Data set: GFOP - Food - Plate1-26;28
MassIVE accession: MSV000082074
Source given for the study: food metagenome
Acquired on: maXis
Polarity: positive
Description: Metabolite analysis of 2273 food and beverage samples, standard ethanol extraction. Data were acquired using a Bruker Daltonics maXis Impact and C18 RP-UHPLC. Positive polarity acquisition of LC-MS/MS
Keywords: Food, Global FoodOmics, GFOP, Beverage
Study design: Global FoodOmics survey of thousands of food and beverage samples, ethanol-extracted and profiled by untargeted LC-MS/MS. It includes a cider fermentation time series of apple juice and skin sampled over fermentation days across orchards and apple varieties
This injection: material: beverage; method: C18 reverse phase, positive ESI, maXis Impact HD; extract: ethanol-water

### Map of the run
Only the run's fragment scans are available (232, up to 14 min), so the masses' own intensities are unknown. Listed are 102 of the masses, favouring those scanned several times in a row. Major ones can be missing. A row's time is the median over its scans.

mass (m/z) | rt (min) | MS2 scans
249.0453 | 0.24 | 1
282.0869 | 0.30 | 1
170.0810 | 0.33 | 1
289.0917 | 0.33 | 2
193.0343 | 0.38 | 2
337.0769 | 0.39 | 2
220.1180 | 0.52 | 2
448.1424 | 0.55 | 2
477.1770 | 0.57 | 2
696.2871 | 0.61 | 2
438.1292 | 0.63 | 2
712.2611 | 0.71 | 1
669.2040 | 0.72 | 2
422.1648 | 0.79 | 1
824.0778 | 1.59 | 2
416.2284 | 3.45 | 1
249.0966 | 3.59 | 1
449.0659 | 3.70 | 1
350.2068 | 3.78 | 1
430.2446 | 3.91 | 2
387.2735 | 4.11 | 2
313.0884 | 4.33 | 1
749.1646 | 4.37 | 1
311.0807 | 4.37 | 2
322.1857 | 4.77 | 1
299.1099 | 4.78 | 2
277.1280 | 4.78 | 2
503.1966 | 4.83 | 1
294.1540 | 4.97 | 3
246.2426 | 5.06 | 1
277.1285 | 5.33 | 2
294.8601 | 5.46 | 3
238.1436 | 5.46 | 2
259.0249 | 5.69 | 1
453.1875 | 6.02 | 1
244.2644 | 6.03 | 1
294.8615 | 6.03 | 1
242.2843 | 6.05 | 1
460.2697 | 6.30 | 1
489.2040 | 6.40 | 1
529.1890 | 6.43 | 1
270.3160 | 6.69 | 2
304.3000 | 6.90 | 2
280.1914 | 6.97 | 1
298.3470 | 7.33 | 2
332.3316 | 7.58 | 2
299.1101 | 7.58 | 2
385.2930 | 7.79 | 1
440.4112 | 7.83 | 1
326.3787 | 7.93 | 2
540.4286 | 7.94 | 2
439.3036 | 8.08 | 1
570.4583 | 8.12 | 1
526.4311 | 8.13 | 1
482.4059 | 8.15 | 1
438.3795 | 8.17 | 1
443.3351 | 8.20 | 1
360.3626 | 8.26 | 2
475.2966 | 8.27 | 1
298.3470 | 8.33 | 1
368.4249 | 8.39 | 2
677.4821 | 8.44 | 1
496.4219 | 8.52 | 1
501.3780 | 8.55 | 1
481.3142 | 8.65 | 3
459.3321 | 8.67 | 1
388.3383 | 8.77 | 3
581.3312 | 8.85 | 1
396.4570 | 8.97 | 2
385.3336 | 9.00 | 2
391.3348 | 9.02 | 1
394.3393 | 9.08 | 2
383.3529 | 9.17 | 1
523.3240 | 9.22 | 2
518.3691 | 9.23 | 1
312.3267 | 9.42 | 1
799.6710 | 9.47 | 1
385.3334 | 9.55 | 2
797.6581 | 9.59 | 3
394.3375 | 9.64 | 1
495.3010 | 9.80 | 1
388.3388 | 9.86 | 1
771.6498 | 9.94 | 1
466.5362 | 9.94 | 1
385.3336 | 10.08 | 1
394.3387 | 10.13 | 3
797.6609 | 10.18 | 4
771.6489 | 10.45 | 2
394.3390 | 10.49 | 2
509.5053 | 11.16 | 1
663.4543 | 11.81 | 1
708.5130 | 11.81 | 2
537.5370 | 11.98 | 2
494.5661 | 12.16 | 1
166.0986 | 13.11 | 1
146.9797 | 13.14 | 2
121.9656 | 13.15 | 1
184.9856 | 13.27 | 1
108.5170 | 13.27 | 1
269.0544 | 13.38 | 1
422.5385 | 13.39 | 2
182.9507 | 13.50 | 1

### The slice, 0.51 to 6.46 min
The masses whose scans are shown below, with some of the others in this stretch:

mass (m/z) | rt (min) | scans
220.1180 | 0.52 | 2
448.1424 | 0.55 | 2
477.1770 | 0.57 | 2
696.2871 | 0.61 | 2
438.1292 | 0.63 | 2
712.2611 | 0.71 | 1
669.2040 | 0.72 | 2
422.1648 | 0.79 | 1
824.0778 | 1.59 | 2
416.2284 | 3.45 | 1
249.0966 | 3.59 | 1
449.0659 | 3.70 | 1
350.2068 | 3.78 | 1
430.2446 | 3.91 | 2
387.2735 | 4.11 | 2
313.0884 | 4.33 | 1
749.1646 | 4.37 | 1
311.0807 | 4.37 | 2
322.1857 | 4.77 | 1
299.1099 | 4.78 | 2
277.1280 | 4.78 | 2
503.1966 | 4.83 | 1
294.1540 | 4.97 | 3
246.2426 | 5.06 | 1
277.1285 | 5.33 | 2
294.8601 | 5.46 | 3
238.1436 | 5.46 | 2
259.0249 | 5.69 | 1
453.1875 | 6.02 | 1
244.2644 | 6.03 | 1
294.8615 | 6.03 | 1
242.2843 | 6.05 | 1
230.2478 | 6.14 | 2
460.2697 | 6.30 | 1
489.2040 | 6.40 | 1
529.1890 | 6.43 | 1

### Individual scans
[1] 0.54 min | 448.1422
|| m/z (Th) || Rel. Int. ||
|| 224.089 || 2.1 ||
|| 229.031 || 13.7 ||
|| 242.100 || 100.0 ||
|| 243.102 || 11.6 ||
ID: Ion C16H27NNaO12+, likely [M+Na]+ of C16H27NO12; structure open.
Annotated peaks:
- 242.100 = C9H17NNaO5+
- 229.031 = C7H10NaO7+

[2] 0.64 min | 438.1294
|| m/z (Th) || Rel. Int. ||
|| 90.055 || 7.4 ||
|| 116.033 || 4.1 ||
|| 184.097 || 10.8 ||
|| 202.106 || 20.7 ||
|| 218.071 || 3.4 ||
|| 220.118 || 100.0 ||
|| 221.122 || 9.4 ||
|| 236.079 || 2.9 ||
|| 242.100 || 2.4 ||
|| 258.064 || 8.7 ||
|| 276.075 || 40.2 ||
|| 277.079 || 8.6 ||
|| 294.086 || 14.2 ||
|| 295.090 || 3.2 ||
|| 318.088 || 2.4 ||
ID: Mass differences fit C6H10O5 to 276.075. Fragments with one fitting formula: 90.055 C3H8NO2+. No formula scored well. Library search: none.

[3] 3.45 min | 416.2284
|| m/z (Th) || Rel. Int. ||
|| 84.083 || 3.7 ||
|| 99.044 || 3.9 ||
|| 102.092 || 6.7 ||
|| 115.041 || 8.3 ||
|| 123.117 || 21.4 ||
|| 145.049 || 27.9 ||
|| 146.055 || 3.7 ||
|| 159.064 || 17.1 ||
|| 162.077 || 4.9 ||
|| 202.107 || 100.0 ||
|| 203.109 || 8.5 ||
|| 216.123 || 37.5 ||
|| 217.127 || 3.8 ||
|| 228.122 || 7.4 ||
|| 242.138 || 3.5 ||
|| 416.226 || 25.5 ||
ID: Ion C20H34NO8+, likely [M+H]+ of C20H33NO8; structure open.
Annotated peaks:
- 416.226 = C20H34NO8+ precursor
- 228.122 = C11H18NO4+
- 216.123 = C10H18NO4+
- 202.107 = C9H16NO4+
- 159.064 = C7H11O4+
- 145.049 = C6H9O4+
- 123.117 = C9H15+
- 102.092 = C5H12NO+
Structure candidates for C20H33NO8 [M+H]+, most likely first:
- 21% COC(=O)CCC(=O)OC1CC(C)(C)N(CCOC(=O)CCC(=O)O)C(C)(C)C1 (in silico)
- 79% none of these

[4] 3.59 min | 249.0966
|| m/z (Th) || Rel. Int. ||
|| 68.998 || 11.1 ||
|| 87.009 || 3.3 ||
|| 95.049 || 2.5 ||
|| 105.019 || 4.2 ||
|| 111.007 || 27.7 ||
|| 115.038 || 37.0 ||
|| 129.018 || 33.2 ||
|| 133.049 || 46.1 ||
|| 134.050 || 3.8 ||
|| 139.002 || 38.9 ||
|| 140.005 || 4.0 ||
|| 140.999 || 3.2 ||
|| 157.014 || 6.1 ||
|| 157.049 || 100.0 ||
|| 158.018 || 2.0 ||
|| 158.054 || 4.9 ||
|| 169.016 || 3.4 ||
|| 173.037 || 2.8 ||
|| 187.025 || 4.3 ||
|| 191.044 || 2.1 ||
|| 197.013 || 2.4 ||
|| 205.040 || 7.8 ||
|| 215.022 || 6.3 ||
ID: Ion C10H17O7+, likely [M+H]+ of C10H16O7; structure open. Likely class: Carboxylic acids and derivatives.
Annotated peaks:
- 157.049 = C7H9O4+ (loss of C3H8O3)
- 133.049 = C5H9O4+
- 129.018 = C5H5O4+
- 115.038 = C5H7O3+
- 111.007 = C5H3O3+
Structure candidates for C10H16O7 [M+H]+, most likely first:
- 18% 5-ethoxy-3-ethoxycarbonyl-3-hydroxy-5-oxopentanoic acid, CCOC(=O)CC(O)(CC(=O)O)C(=O)OCC
- 12% CCOC(=O)CC(O)(CC(=O)OCC)C(=O)O
- 3% 2-ethoxy-2-(2-ethoxy-2-oxoethyl)butanedioic acid, CCOC(=O)CC(CC(=O)O)(OCC)C(=O)O
- 67% none of these

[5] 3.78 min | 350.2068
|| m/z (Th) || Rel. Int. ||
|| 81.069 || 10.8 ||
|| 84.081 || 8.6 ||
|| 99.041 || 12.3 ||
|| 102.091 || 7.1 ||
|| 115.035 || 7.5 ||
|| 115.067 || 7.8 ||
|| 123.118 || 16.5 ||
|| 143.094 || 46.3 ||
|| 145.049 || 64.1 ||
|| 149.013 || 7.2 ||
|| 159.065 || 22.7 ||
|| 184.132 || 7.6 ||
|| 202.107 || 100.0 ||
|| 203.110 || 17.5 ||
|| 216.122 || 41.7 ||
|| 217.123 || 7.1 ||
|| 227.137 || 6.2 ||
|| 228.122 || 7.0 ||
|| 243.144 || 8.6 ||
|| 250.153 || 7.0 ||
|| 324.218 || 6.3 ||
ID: [M+H]+ of C18H27N3O4; a weak lead is Ile-Ala-Phe, CCC(C)C(N)C(=O)NC(C)C(=O)NC(Cc1ccccc1)C(=O)O or something close to it. This scan alone may not settle the call.
Annotated peaks:
- 228.122 = C11H18NO4+
- 216.122 = C10H18NO4+
- 202.107 = C9H16NO4+
- 184.132 = C10H18NO2+
- 159.065 = C7H11O4+
- 145.049 = C6H9O4+
- 102.091 = C5H12NO+
- 84.081 = C5H10N+
- 81.069 = C6H9+

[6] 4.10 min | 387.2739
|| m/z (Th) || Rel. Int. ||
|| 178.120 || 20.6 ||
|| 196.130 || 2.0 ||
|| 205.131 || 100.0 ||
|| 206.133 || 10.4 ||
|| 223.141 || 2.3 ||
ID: Ion formula C20H36N4NaO2+; adduct and structure open.
Annotated peaks:
- 205.131 = C10H18N2NaO+
- 178.120 = C9H17NNaO+

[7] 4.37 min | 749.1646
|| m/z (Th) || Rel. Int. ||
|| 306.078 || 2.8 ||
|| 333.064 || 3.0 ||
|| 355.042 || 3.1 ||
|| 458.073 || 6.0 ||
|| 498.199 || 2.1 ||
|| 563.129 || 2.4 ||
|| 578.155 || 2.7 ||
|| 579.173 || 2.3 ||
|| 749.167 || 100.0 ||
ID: Level 3: C37H36N2O9S3 | [M+H]+ | Acid Blue 9 or isomer | CCN(Cc1cccc(S(=O)(=O)O)c1)c1ccc(C(=C2C=CC(=[N+](CC)Cc3cccc(S(=O)(=O)O)c3)C=C2)c2ccccc2S(=O)(=O)[O-])cc1.
Annotated peaks:
- 749.167 = C37H37N2O9S3+ precursor
- 306.078 = C15H16NO4S+

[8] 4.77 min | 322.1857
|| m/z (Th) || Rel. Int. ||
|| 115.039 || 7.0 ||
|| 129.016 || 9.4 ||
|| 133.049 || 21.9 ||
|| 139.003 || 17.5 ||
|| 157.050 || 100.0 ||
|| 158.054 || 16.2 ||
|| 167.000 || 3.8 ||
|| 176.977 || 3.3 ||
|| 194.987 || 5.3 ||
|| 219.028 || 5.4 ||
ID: Ion formula C14H28NO7+; adduct and structure open.
Annotated peaks:
- 157.050 = C7H9O4+
- 133.049 = C5H9O4+
- 115.039 = C5H7O3+
Structure candidates for C14H24O7 [M+NH4]+, most likely first:
- 12% CCCCOC(=O)CC(O)(CC(=O)OCC)C(=O)OCC
- 11% 5-ethoxy-3-hexoxycarbonyl-3-hydroxy-5-oxopentanoic acid, CCCCCCOC(=O)C(O)(CC(=O)O)CC(=O)OCC
- 8% 3-ethoxycarbonyl-5-hexoxy-3-hydroxy-5-oxopentanoic acid, CCCCCCOC(=O)CC(O)(CC(=O)O)C(=O)OCC
- 69% none of these

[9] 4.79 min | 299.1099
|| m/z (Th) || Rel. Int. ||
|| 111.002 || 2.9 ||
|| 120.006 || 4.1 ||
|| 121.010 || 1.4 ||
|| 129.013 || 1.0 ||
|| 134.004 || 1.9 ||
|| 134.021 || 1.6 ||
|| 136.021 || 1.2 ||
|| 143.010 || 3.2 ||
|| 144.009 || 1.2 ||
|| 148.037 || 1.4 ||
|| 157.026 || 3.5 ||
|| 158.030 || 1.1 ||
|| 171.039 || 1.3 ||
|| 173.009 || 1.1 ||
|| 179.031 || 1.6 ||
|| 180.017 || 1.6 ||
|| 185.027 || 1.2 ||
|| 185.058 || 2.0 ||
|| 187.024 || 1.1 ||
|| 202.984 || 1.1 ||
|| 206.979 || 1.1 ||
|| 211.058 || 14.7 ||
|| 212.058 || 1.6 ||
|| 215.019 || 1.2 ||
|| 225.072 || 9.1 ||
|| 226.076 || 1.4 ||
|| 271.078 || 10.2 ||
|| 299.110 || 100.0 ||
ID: [M+Na]+ of C12H20O7; best candidate, uncertain: Triethyl citrate, CCOC(=O)CC(O)(CC(=O)OCC)C(=O)OCC.
Annotated peaks:
- 299.110 = C12H20NaO7+ precursor
- 271.078 = C10H16NaO7+ (loss of C2H4)
- 225.072 = C9H14NaO5+ (loss of C3H6O2)
- 211.058 = C8H12NaO5+ (loss of C4H8O2)
- 179.031 = C7H8NaO4+
Structure candidates for C12H20O7 [M+Na]+, most likely first:
- 58% Triethyl citrate, CCOC(=O)CC(O)(CC(=O)OCC)C(=O)OCC
- 42% none of these

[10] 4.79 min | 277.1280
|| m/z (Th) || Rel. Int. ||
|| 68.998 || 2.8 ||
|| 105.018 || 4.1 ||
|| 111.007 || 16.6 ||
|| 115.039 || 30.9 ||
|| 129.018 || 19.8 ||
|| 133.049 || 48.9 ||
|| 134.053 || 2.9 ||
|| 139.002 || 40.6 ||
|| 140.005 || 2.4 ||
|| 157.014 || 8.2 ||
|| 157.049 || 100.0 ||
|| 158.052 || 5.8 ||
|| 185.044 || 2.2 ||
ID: Elutes with scan 9, and the two masses fit one molecule, C12H20O7, as [M+Na]+ there and [M+H]+ here. Neutral formula C12H20O7 ([M+H]+); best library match Triethyl citrate, SMILES CCOC(=O)CC(O)(CC(=O)OCC)C(=O)OCC.
Annotated peaks:
- 157.049 = C7H9O4+
- 133.049 = C5H9O4+
- 129.018 = C5H5O4+
- 115.039 = C5H7O3+
- 111.007 = C5H3O3+
- 105.018 = C3H5O4+

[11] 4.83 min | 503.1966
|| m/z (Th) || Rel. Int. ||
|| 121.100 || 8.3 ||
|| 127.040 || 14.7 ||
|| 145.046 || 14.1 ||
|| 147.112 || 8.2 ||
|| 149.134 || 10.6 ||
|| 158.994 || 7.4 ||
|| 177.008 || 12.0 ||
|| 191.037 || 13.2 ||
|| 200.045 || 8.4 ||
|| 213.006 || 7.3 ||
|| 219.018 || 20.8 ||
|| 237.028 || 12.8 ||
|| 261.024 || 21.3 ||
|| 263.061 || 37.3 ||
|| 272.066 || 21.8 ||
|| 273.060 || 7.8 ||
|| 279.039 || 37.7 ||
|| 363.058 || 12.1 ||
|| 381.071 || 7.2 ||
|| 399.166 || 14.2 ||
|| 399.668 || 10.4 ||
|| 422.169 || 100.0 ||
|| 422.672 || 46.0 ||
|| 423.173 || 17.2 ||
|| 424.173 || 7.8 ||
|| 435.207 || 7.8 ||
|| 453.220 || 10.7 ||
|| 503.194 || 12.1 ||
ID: Fragments with one fitting formula: 147.112 C6H15N2O2+. No formula scored well. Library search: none.

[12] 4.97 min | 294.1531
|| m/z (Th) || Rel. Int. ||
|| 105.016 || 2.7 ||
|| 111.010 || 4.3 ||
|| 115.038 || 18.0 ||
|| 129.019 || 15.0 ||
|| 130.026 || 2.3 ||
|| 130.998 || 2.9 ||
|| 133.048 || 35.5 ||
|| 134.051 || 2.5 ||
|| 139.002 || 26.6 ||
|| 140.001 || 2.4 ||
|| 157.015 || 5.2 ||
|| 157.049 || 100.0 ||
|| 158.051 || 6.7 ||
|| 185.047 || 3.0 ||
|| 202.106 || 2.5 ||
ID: Likely Triethyl citrate, CCOC(=O)CC(O)(CC(=O)OCC)C(=O)OCC (C12H20O7, [M+NH4]+).
Annotated peaks:
- 157.049 = C7H9O4+
- 133.048 = C5H9O4+
- 129.019 = C5H5O4+
- 115.038 = C5H7O3+
Structure candidates for C12H20O7 [M+NH4]+, most likely first:
- 85% Triethyl citrate, CCOC(=O)CC(O)(CC(=O)OCC)C(=O)OCC
- 15% none of these

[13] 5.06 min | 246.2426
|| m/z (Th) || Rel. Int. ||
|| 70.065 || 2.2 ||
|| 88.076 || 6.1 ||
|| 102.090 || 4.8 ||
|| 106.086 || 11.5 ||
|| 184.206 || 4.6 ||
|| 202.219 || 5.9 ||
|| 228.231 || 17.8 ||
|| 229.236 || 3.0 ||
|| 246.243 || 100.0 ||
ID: Ion formula C14H32NO2+; adduct and structure open.
Annotated peaks:
- 246.243 = C14H32NO2+ precursor
- 228.231 = C14H30NO+ (loss of H2O)
- 184.206 = C12H26N+ (loss of C2H6O2)

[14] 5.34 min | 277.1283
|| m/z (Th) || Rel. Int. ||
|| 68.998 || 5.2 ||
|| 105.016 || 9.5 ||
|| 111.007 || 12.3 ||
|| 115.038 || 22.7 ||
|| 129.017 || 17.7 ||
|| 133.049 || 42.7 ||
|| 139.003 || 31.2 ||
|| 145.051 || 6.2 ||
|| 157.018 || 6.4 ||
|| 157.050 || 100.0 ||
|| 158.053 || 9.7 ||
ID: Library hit: Triethyl citrate; C12H20O7; [M+H]+; CCOC(=O)CC(O)(CC(=O)OCC)C(=O)OCC.
Annotated peaks:
- 157.050 = C7H9O4+
- 133.049 = C5H9O4+
- 129.017 = C5H5O4+
- 115.038 = C5H7O3+
- 111.007 = C5H3O3+

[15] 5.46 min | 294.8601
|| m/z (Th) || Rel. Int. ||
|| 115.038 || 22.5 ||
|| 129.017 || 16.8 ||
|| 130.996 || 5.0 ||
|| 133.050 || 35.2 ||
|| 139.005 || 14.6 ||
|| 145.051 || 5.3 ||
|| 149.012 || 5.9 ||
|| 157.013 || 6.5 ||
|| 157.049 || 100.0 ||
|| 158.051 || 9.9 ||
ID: No formula scored well. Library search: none.

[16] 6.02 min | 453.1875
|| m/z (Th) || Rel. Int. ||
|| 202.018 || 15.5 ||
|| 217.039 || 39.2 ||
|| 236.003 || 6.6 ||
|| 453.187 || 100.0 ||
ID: Best ion formula, uncertain: C24H30NaO7+. Another ion of the same compound would help confirm this.

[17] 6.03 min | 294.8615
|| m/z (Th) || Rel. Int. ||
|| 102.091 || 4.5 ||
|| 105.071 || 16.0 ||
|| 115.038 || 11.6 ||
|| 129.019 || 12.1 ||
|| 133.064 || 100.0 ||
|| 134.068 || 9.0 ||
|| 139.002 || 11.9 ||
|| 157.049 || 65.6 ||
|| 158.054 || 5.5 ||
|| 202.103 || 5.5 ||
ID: No formula scored well. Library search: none.

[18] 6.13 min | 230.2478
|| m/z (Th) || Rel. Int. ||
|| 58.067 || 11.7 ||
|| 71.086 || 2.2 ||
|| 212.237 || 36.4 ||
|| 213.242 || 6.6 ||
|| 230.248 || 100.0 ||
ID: Ion C14H32NO+, likely [M+H]+ of C14H31NO; structure open.
Annotated peaks:
- 230.248 = C14H32NO+ precursor
- 212.237 = C14H30N+ (loss of H2O)
- 71.086 = C5H11+
Structure candidates for C14H31NO [M+H]+, most likely first:
- 11% 12-(dimethylamino)dodecan-6-ol, CCCCCC(O)CCCCCCN(C)C
- 7% 1-(undecylamino)propan-2-ol, CCCCCCCCCCCNCC(C)O
- 82% none of these

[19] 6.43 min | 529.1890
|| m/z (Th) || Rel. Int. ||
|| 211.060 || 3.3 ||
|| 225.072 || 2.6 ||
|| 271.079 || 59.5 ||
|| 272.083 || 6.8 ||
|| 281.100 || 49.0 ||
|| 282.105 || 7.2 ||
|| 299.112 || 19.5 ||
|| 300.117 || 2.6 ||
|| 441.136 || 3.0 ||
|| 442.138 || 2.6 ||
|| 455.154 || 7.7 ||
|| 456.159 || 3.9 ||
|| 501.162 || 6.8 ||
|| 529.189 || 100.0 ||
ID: Ion C22H34NaO13+, likely [M+Na]+ of C22H34O13; structure open.
Annotated peaks:
- 529.189 = C22H34NaO13+ precursor
- 441.136 = C18H26NaO11+ (loss of C4H8O2)
- 299.112 = C14H19O7+
- 281.100 = C12H18NaO6+
- 271.079 = C10H16NaO7+
- 225.072 = C9H14NaO5+
- 211.060 = C10H11O5+

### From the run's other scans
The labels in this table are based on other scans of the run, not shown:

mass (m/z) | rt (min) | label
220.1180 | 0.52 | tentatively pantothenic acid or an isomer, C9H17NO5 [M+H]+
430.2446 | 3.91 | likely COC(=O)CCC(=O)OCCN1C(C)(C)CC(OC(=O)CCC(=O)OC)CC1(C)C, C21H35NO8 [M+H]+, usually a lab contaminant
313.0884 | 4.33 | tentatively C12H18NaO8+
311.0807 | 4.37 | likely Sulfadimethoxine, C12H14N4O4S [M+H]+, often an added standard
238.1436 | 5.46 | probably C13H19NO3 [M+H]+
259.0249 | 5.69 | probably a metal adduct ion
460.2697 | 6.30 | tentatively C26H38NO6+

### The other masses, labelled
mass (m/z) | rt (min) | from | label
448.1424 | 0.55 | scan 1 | probably C16H27NO12 [M+Na]+
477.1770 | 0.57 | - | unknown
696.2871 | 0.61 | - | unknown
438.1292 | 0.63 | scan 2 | unknown
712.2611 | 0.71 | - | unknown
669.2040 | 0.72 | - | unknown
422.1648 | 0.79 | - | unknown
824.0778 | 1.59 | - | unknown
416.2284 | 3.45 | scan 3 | probably C20H33NO8 [M+H]+
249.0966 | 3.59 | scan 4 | probably C10H16O7 [M+H]+
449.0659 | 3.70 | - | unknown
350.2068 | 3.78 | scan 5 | tentatively Ile-Ala-Phe or an isomer, C18H27N3O4 [M+H]+
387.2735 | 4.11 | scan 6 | C20H36N4NaO2+
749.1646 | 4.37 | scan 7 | tentatively Acid Blue 9 or an isomer, C37H36N2O9S3 [M+H]+, usually a lab contaminant
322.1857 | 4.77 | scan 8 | C14H28NO7+
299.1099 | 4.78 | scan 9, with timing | probably [M+Na]+ of the molecule that gives 277.1280 (putatively Triethyl citrate), usually a lab contaminant
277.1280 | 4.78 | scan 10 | putatively Triethyl citrate, C12H20O7 [M+H]+, usually a lab contaminant
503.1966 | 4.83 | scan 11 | unknown
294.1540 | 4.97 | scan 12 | likely Triethyl citrate, C12H20O7 [M+NH4]+, usually a lab contaminant
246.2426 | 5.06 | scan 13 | C14H32NO2+
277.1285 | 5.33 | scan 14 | putatively Triethyl citrate, C12H20O7 [M+H]+, usually a lab contaminant
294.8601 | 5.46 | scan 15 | unknown
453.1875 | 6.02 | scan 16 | tentatively C24H30NaO7+
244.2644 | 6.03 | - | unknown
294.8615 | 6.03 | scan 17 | unknown
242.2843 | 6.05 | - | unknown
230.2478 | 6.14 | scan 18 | probably C14H31NO [M+H]+
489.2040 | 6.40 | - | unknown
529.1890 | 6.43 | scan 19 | probably C22H34O13 [M+Na]+

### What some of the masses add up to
- At 4.78 min, 2 masses probably come from one molecule, putatively Triethyl citrate (C12H20O7), usually a lab contaminant: 277.1280 [M+H]+ and 299.1099 [M+Na]+.